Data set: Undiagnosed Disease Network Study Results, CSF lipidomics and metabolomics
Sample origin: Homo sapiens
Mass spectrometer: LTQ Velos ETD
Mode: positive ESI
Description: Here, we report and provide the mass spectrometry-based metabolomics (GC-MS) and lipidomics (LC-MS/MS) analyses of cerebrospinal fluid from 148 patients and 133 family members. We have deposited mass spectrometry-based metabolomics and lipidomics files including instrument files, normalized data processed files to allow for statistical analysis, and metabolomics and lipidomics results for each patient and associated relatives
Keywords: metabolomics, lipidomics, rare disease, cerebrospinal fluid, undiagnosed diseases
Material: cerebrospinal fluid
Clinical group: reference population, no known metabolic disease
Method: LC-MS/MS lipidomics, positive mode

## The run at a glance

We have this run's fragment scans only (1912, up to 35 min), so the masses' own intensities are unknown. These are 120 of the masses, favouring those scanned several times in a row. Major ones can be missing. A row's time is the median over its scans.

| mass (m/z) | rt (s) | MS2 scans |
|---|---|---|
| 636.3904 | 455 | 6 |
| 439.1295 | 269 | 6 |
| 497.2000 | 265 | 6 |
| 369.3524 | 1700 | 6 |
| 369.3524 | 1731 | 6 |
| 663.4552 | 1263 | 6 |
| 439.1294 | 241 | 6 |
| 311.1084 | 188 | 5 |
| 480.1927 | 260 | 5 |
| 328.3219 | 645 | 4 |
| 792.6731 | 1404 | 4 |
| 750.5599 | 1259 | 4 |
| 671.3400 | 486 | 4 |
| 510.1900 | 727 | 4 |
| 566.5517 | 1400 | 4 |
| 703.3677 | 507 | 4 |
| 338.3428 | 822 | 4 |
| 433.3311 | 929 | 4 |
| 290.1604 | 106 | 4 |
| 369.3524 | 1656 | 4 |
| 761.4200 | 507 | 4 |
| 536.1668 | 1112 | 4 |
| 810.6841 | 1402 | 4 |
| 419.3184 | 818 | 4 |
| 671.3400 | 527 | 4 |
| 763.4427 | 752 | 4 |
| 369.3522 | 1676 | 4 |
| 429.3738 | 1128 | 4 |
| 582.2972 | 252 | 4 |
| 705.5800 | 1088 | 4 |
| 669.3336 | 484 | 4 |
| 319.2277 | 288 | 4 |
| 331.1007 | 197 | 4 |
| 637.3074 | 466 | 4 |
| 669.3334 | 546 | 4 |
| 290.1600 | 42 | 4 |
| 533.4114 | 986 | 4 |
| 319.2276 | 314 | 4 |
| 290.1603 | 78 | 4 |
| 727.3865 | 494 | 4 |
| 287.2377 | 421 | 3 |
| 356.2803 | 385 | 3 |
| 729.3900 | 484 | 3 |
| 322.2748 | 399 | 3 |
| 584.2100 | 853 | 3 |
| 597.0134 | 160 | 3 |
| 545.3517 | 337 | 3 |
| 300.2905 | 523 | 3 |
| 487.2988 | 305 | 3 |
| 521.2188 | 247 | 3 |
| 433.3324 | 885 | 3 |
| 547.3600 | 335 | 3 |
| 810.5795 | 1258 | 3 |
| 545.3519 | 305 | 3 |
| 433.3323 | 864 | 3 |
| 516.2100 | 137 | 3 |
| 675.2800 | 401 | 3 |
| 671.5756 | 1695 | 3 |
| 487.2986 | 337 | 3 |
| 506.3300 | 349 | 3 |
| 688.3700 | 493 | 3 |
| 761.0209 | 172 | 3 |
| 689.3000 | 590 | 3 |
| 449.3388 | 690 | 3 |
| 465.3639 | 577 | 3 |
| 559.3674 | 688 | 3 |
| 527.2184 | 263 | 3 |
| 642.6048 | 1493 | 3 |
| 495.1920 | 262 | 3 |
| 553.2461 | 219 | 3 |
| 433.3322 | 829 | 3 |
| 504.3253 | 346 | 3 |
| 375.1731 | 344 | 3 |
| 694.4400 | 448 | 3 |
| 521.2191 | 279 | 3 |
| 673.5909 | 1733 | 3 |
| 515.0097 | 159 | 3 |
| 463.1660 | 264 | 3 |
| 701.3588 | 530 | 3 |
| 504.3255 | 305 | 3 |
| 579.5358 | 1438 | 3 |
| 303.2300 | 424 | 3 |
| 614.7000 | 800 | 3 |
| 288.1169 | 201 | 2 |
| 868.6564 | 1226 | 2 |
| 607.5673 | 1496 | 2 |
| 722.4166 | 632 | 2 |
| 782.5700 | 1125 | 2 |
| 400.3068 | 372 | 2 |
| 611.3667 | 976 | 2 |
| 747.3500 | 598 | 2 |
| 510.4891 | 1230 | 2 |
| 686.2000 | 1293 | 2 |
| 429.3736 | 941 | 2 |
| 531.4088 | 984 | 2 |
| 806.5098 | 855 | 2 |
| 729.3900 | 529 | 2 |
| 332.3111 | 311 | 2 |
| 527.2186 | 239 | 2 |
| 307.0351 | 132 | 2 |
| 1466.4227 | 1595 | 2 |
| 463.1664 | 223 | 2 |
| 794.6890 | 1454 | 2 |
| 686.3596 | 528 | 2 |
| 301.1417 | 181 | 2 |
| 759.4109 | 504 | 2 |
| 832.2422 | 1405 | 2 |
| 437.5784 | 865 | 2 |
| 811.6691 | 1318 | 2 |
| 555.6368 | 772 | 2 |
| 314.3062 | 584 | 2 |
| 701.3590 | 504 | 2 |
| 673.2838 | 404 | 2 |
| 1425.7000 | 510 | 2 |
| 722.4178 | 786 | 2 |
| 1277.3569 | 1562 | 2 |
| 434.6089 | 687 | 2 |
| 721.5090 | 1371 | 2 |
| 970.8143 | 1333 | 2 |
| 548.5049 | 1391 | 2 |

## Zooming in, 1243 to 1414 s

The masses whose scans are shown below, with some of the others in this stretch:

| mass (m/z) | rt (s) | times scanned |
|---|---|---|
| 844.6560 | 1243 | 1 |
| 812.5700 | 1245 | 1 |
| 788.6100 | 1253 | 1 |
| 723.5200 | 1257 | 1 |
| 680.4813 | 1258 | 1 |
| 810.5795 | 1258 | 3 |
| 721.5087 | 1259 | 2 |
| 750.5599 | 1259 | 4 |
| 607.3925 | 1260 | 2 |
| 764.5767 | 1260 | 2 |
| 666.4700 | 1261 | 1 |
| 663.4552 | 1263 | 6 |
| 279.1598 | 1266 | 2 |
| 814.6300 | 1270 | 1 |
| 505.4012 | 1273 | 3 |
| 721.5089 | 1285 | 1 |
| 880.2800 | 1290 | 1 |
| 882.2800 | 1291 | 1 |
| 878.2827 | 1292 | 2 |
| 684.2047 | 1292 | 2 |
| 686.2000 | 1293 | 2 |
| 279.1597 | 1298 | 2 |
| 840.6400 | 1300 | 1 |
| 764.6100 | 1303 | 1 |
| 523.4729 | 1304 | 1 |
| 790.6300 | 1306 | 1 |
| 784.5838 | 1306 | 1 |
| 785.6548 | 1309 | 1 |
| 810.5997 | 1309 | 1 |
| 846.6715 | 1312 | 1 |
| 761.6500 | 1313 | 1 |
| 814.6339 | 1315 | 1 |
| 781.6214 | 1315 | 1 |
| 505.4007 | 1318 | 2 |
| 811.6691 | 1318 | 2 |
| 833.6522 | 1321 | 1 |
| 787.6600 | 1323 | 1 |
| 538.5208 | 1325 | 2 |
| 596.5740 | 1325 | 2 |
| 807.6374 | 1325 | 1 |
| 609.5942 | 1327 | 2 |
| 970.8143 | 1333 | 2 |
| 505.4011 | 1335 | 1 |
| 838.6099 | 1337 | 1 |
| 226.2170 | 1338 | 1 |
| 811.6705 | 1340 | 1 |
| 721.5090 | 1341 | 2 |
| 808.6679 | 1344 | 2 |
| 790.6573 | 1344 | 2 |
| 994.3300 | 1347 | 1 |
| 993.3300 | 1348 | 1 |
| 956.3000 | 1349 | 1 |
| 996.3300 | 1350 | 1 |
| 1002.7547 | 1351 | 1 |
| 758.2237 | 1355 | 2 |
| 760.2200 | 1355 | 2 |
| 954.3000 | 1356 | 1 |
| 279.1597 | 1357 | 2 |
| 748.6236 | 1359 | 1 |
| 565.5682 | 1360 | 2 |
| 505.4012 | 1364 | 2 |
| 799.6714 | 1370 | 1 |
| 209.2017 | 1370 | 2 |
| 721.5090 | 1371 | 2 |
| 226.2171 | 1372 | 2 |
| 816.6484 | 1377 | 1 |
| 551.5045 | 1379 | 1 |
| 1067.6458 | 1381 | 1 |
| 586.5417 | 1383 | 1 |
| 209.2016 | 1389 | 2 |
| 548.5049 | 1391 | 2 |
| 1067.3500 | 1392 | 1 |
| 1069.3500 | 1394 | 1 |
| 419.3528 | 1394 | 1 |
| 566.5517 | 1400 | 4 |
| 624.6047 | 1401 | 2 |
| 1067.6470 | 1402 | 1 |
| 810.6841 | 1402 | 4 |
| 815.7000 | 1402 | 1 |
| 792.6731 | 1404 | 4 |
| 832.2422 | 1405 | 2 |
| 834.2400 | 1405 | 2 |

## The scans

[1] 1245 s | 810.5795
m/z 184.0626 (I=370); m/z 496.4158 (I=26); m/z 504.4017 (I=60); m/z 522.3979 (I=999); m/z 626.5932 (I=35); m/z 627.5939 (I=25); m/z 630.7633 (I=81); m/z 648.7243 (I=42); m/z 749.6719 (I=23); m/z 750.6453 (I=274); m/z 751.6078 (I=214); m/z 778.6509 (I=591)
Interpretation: Tentative composition C44H84NNaO8P+. What was isolated is the M+2 isotope of that ion.

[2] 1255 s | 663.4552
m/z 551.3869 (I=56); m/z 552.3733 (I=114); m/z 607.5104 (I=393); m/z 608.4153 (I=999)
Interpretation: Likely Tris(2,4-di-tert-butylphenyl)phosphate, CC(C)(C)c1ccc(OP(=O)(Oc2ccc(C(C)(C)C)cc2C(C)(C)C)Oc2ccc(C(C)(C)C)cc2C(C)(C)C)c(C(C)(C)C)c1 (C42H63O4P, [M+H]+). Estimated probability 0.78. Likely class: Organic phosphoric acids and derivatives. A better scan would help confirm this.
Possible structures for C42H63O4P [M+H]+ (probability):
Tris(2,4-di-tert-butylphenyl)phosphate, CC(C)(C)c1ccc(OP(=O)(Oc2ccc(C(C)(C)C)cc2C(C)(C)C)Oc2ccc(C(C)(C)C)cc2C(C)(C)C)c(C(C)(C)C)c1 (0.78)
none of these (0.22)
Peaks:
m/z 552.3733 C35H53O3P+•

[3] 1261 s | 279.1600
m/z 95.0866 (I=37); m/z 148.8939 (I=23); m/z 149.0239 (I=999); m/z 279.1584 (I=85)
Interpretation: Ion C16H23O4+, likely [M+H]+ of C16H22O4; structure open. Estimated probability 0.87. Likely class: Benzene and substituted derivatives.
Peaks:
m/z 149.0239 C8H5O3+
m/z 279.1584 C16H23O4+ precursor

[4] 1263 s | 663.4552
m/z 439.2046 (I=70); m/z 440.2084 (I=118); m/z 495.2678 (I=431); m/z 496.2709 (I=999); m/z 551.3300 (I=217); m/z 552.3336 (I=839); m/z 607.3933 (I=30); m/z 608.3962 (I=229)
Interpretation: Likely Tris(2,4-di-tert-butylphenyl)phosphate, CC(C)(C)c1ccc(OP(=O)(Oc2ccc(C(C)(C)C)cc2C(C)(C)C)Oc2ccc(C(C)(C)C)cc2C(C)(C)C)c(C(C)(C)C)c1 (C42H63O4P, [M+H]+).

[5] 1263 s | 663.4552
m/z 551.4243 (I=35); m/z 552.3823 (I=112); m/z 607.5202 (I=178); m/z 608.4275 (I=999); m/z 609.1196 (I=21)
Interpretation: Composition C42H64O4P+; not identified further. A better scan would help confirm this.

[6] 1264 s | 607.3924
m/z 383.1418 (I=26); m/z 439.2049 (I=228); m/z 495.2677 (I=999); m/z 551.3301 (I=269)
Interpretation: Ion C38H56O4P+, likely [M+H]+ of C38H55O4P; structure open. Estimated probability 0.88.
Possible structures for C38H55O4P [M+H]+ (probability):
CC(C)(C)c1ccc(OP(=O)(Oc2ccc(C(C)(C)C)cc2C(C)(C)C)Oc2ccc(C(C)(C)C)cc2C(C)(C)C)cc1 (in silico) (0.16)
(2-tert-butylphenyl) bis(2,4-ditert-butylphenyl) phosphate, CC(C)(C)c1ccc(OP(=O)(Oc2ccccc2C(C)(C)C)Oc2ccc(C(C)(C)C)cc2C(C)(C)C)c(C(C)(C)C)c1 (0.04)
none of these (0.80)
Peaks:
m/z 439.2049 C26H32O4P+
m/z 495.2677 C30H40O4P+
m/z 551.3301 C34H48O4P+ (loss of C4H8)

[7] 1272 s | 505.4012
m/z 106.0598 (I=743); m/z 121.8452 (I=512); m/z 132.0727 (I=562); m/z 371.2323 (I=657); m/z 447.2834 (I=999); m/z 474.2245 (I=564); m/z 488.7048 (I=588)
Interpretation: Tentative composition C30H53N2O4+. A better scan would help confirm this. Some main peaks are unassigned, so the spectrum may be mixed.

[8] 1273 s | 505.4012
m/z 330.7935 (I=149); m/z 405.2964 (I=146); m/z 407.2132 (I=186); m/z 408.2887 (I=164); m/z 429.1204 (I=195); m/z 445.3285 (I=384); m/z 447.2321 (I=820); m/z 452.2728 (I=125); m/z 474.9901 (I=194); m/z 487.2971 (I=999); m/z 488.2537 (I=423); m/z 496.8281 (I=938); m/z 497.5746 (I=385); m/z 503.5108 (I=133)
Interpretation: Tentative composition C30H53N2O4+. A better scan would help confirm this.

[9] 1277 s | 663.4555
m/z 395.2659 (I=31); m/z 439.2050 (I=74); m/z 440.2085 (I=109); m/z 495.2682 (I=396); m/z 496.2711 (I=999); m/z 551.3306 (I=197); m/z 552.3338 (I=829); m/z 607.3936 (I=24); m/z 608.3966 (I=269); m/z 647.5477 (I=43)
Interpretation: Likely Tris(2,4-di-tert-butylphenyl)phosphate, CC(C)(C)c1ccc(OP(=O)(Oc2ccc(C(C)(C)C)cc2C(C)(C)C)Oc2ccc(C(C)(C)C)cc2C(C)(C)C)c(C(C)(C)C)c1 (C42H63O4P, [M+H]+).

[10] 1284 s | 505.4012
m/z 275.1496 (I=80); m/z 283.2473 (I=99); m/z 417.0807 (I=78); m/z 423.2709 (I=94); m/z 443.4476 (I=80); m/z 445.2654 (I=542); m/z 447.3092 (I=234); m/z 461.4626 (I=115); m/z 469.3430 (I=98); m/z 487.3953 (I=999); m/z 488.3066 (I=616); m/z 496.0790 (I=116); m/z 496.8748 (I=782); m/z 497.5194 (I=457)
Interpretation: Tentative composition C30H53N2O4+. A better scan would help confirm this.

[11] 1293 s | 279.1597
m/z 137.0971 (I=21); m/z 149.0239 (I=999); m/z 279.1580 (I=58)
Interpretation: Tentatively Dibutyl phthalate, CCCCOC(=O)c1ccccc1C(=O)OCCCC or a related isomer (C16H22O4, [M+H]+). Estimated probability 0.52. Likely class: Benzene and substituted derivatives.
Peaks:
m/z 149.0239 C8H5O3+
m/z 279.1580 C16H23O4+ precursor

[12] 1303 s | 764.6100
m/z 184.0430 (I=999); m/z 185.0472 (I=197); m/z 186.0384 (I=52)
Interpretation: Tentative composition C42H85NO8P+. What was isolated is the M+2 isotope of that ion. Estimated probability 0.59.

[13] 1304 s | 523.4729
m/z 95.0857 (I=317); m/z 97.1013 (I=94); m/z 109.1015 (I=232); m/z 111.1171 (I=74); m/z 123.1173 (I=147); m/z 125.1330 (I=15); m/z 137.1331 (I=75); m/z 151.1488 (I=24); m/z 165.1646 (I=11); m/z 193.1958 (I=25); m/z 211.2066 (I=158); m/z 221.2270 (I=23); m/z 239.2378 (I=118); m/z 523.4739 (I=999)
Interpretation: Tentative composition C33H63O4+.
Peaks:
m/z 95.0857 C7H11+
m/z 97.1013 C7H13+
m/z 109.1015 C8H13+
m/z 111.1171 C8H15+
m/z 123.1173 C9H15+
m/z 125.1330 C9H17+
m/z 137.1331 C10H17+
m/z 151.1488 C11H19+
m/z 193.1958 C14H25+
m/z 211.2066 C14H27O+
m/z 221.2270 C16H29+
m/z 239.2378 C16H31O+
m/z 523.4739 C33H63O4+ precursor

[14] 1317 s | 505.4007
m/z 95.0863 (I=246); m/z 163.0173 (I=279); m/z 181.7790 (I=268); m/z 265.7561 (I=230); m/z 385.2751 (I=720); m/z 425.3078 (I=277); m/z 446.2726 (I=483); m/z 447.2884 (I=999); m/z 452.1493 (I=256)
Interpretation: Tentative composition C30H53N2O4+. A better scan would help confirm this.

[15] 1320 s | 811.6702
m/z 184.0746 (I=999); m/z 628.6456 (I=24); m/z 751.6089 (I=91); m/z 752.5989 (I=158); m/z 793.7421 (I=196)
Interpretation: Probably SM 42:3;O2, C47H91N2O6P, as [M+H]+. A better scan would help confirm this. Estimated probability 0.76.
Peaks:
m/z 184.0746 C5H15NO4P+
m/z 751.6089 C44H84N2O5P+ (loss of C3H8O)
m/z 752.5989 C44H83NO6P+ (loss of C3H9N)

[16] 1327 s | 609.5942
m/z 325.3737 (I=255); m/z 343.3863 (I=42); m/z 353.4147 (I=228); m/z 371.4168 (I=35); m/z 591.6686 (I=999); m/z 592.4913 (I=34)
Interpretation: Composition C38H77N2O3+; not identified further. A better scan would help confirm this. Some main peaks are unassigned, so the spectrum may be mixed.

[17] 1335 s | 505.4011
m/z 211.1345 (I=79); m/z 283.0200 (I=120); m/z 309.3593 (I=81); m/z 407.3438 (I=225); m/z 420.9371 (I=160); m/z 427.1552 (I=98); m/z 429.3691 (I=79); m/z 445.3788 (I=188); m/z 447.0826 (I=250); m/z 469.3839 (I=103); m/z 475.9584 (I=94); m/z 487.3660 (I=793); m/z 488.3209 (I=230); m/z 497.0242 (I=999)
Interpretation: Tentative composition C30H53N2O4+. A better scan would help confirm this.

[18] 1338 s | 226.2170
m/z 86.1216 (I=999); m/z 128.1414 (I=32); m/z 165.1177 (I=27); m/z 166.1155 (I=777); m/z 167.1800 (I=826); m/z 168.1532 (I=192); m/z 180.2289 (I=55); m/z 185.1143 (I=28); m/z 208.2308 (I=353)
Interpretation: Tentative composition C14H28NO+.

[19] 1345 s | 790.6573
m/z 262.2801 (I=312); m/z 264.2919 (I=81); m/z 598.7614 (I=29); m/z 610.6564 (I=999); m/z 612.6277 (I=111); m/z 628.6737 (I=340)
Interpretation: Composition C48H88NO7+; not identified further. A better scan would help confirm this.

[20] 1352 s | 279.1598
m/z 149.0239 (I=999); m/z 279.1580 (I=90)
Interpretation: Ion C16H23O4+, likely [M+H]+ of C16H22O4; structure open. Estimated probability 0.85. Likely class: Benzene and substituted derivatives.
Peaks:
m/z 149.0239 C8H5O3+
m/z 279.1580 C16H23O4+ precursor

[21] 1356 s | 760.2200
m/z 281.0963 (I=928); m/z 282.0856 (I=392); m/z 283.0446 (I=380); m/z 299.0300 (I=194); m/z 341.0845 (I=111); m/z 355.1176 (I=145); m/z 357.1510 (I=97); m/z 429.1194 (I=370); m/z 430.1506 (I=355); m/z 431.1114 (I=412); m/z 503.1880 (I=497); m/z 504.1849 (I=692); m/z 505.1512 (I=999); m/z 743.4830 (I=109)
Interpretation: Likely siloxane background ion. A better scan would help confirm this. Estimated probability 0.93.

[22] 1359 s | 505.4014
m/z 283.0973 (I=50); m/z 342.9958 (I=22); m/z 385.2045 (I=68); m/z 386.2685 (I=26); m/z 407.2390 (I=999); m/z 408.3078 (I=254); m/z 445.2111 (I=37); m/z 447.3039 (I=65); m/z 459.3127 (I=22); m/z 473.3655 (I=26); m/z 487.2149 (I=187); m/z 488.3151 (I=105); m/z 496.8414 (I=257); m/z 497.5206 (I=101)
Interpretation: Tentative composition C30H53N2O4+. A better scan would help confirm this. Some main peaks are unassigned, so the spectrum may be mixed.

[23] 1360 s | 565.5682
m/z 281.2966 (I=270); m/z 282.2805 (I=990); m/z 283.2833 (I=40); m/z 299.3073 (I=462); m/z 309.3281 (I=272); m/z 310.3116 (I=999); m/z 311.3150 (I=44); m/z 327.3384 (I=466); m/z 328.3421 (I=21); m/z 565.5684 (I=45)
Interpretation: [M+H]+ of C36H72N2O2; probably N-[2-(hexadecanoylamino)ethyl]octadecanamide, CCCCCCCCCCCCCCCCCC(=O)NCCNC(=O)CCCCCCCCCCCCCCC or a near isomer. Estimated probability 0.73. Likely class: Fatty Acyls.
Peaks:
m/z 281.2966 C18H37N2+
m/z 282.2805 C18H36NO+
m/z 299.3073 C18H39N2O+
m/z 309.3281 C20H41N2+
m/z 310.3116 C20H40NO+
m/z 327.3384 C20H43N2O+
m/z 565.5684 C36H73N2O2+ precursor

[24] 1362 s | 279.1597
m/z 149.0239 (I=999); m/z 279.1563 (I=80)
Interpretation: Ion C16H23O4+, likely [M+H]+ of C16H22O4; structure open. Estimated probability 0.85. Likely class: Benzene and substituted derivatives.
Peaks:
m/z 149.0239 C8H5O3+
m/z 279.1563 C16H23O4+ precursor

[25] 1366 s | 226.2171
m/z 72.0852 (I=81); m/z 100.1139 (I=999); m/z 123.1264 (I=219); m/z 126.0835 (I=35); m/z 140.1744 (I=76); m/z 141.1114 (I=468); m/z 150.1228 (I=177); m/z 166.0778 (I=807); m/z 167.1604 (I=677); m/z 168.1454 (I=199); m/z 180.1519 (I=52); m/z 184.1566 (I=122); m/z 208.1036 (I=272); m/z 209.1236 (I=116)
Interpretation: Tentative composition C14H28NO+. A better scan would help confirm this.

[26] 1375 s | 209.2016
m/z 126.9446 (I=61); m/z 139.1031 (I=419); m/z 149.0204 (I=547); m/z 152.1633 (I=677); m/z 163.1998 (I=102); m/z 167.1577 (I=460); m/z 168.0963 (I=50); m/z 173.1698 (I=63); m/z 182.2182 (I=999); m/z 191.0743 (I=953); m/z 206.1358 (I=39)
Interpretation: Composition C13H25N2+; not identified further. A better scan would help confirm this.

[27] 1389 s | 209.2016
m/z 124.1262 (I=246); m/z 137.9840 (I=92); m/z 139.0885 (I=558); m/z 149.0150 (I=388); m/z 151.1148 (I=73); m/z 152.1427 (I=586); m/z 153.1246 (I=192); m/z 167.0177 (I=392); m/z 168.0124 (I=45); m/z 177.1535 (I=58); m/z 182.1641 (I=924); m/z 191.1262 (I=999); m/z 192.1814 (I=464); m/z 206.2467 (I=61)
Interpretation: Composition C13H25N2+; not identified further. A better scan would help confirm this.

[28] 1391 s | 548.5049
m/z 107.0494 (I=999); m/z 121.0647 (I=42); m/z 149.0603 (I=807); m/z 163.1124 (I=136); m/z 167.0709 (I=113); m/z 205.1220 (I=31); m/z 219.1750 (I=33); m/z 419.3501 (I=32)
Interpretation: [M+NH4]+ of C35H62O3; probably Irganox 1076, CCCCCCCCCCCCCCCCCCOC(=O)CCc1cc(C(C)(C)C)c(O)c(C(C)(C)C)c1 or a near isomer. Estimated probability 0.81.
Peaks:
m/z 107.0494 C7H7O+
m/z 121.0647 C8H9O+
m/z 149.0603 C9H9O2+
m/z 163.1124 C11H15O+
m/z 167.0709 C9H11O3+

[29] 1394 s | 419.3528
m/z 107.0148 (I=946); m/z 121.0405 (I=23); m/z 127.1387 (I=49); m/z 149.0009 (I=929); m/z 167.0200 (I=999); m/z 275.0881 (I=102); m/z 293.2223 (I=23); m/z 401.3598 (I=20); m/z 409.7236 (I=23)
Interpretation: Tentative composition C27H47O3+. A better scan would help confirm this. Some main peaks are unassigned, so the spectrum may be mixed.

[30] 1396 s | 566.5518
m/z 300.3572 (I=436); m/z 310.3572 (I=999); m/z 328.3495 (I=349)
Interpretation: Tentative composition C36H72NO3+.

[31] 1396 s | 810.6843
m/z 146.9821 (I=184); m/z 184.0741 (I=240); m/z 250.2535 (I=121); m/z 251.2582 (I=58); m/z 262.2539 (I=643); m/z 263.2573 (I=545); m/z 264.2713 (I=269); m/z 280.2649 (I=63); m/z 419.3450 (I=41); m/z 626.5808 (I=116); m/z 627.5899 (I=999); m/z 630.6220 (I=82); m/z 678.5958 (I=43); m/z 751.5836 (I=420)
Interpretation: Composition C48H92NO8+; not identified further.

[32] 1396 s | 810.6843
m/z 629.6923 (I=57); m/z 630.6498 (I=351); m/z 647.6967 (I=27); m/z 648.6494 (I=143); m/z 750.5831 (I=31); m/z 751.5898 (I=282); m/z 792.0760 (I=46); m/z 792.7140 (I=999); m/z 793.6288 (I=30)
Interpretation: Tentative composition C48H92NO8+. A better scan would help confirm this. Some main peaks are unassigned, so the spectrum may be mixed.

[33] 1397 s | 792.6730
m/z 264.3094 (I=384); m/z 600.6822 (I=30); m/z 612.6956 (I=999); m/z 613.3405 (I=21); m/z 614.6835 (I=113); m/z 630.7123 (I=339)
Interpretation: Composition C48H90NO7+; not identified further. A better scan would help confirm this. Some main peaks are unassigned, so the spectrum may be mixed.

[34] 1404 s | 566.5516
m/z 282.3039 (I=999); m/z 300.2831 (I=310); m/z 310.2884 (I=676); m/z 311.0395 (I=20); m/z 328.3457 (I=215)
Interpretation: Tentative composition C36H72NO3+. A better scan would help confirm this. Some main peaks are unassigned, so the spectrum may be mixed.

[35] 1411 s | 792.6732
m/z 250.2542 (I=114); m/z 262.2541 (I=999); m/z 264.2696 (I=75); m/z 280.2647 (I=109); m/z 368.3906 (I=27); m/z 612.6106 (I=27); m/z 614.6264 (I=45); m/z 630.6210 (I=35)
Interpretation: Tentatively the lipid HexCer 42:2;O2 (C48H91NO8, [M+H-H2O]+). Estimated probability 0.61.
Peaks:
m/z 250.2542 C17H32N+
m/z 262.2541 C18H32N+
m/z 264.2696 C18H34N+
m/z 280.2647 C18H34NO+
m/z 614.6264 C42H80NO+

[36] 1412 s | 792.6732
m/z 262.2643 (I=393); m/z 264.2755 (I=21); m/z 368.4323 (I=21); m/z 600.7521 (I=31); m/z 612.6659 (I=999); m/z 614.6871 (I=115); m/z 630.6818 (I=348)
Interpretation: Tentative composition C48H90NO7+. A better scan would help confirm this.

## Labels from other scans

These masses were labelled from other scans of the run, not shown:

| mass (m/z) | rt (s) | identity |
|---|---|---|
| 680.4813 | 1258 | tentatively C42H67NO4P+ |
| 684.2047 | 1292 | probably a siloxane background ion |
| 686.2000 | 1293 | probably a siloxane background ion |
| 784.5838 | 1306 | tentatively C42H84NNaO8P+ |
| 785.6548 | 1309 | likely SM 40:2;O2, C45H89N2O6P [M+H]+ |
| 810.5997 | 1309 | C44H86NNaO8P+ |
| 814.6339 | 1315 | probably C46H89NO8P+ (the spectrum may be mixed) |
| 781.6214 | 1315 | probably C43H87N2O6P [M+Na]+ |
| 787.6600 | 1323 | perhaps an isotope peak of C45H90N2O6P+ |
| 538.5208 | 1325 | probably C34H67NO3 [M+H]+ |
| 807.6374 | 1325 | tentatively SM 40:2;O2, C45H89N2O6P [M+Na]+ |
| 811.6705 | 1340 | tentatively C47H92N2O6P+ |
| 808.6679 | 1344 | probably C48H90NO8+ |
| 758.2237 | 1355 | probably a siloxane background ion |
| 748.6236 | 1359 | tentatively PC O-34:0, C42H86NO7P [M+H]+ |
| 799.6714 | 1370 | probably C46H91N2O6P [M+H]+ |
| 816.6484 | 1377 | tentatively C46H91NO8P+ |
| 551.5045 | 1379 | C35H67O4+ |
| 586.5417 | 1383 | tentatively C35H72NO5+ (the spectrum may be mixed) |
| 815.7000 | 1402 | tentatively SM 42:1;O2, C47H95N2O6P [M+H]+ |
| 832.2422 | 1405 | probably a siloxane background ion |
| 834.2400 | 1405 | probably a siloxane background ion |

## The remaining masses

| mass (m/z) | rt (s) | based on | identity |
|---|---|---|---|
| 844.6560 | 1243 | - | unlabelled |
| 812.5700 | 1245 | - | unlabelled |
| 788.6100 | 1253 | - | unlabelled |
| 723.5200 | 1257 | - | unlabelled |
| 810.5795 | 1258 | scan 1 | perhaps an isotope peak of C44H84NNaO8P+ |
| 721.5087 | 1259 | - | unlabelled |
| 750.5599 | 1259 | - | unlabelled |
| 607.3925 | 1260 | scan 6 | probably C38H55O4P [M+H]+ |
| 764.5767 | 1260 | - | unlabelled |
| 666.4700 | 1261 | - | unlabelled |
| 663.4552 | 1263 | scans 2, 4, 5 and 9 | likely Tris(2,4-di-tert-butylphenyl)phosphate, C42H63O4P [M+H]+, usually a lab contaminant |
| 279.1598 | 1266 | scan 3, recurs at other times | probably C16H22O4 [M+H]+ (perhaps background, or a peak's tail) |
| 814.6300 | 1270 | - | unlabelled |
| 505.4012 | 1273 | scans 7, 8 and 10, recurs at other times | tentatively C30H53N2O4+ (the spectrum may be mixed) (perhaps background, or a peak's tail) |
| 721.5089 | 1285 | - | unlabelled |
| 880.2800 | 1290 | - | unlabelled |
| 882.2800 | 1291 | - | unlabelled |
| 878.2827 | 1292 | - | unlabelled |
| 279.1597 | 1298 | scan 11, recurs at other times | tentatively Dibutyl phthalate or an isomer, C16H22O4 [M+H]+, usually a lab contaminant (perhaps background, or a peak's tail) |
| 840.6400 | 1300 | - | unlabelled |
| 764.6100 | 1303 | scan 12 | perhaps an isotope peak of C42H85NO8P+ |
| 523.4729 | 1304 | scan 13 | tentatively C33H63O4+ |
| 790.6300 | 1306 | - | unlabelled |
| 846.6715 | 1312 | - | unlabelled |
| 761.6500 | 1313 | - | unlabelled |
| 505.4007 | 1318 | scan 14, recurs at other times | tentatively C30H53N2O4+ (perhaps background, or a peak's tail) |
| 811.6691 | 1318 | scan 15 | likely SM 42:3;O2, C47H91N2O6P [M+H]+ |
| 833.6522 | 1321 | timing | probably [M+Na]+ of the molecule that gives 811.6691 (likely SM 42:3;O2) |
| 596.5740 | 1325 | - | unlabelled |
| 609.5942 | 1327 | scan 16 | probably C38H77N2O3+ (the spectrum may be mixed) |
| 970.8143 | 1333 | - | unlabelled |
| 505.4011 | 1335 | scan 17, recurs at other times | tentatively C30H53N2O4+ (perhaps background, or a peak's tail) |
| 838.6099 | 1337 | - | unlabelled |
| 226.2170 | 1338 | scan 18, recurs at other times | tentatively C14H28NO+ (perhaps background, or a peak's tail) |
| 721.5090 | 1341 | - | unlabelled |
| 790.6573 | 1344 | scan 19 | probably C48H88NO7+ |
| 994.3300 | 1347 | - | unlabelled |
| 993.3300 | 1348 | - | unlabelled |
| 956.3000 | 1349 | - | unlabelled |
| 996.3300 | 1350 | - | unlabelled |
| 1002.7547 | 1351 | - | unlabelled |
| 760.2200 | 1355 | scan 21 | probably a siloxane background ion |
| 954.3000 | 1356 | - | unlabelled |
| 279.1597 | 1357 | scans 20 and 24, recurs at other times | probably C16H22O4 [M+H]+ (perhaps background, or a peak's tail) |
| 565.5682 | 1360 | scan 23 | likely N-[2-(hexadecanoylamino)ethyl]octadecanamide or an isomer, C36H72N2O2 [M+H]+, usually a lab contaminant |
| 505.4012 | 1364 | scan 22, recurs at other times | tentatively C30H53N2O4+ (the spectrum may be mixed) (perhaps background, or a peak's tail) |
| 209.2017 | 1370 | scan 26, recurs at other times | probably C13H25N2+ (perhaps background, or a peak's tail) |
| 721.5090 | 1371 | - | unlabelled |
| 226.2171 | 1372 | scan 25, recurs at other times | tentatively C14H28NO+ (perhaps background, or a peak's tail) |
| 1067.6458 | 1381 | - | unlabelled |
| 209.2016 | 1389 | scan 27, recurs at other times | probably C13H25N2+ (perhaps background, or a peak's tail) |
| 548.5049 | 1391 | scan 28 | likely Irganox 1076 or an isomer, C35H62O3 [M+NH4]+, usually a lab contaminant |
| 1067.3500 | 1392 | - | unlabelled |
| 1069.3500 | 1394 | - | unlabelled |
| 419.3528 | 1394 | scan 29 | tentatively C27H47O3+ (the spectrum may be mixed) |
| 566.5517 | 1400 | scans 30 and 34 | tentatively C36H72NO3+ |
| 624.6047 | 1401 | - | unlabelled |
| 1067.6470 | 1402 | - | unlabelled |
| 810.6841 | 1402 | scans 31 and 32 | probably C48H92NO8+ |
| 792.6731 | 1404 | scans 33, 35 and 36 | tentatively HexCer 42:2;O2, C48H91NO8 [M+H-H2O]+ |

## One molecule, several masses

- At 1318 s, 2 masses probably come from one molecule, likely SM 42:3;O2 (C47H91N2O6P): 811.6691 [M+H]+ and 833.6522 [M+Na]+.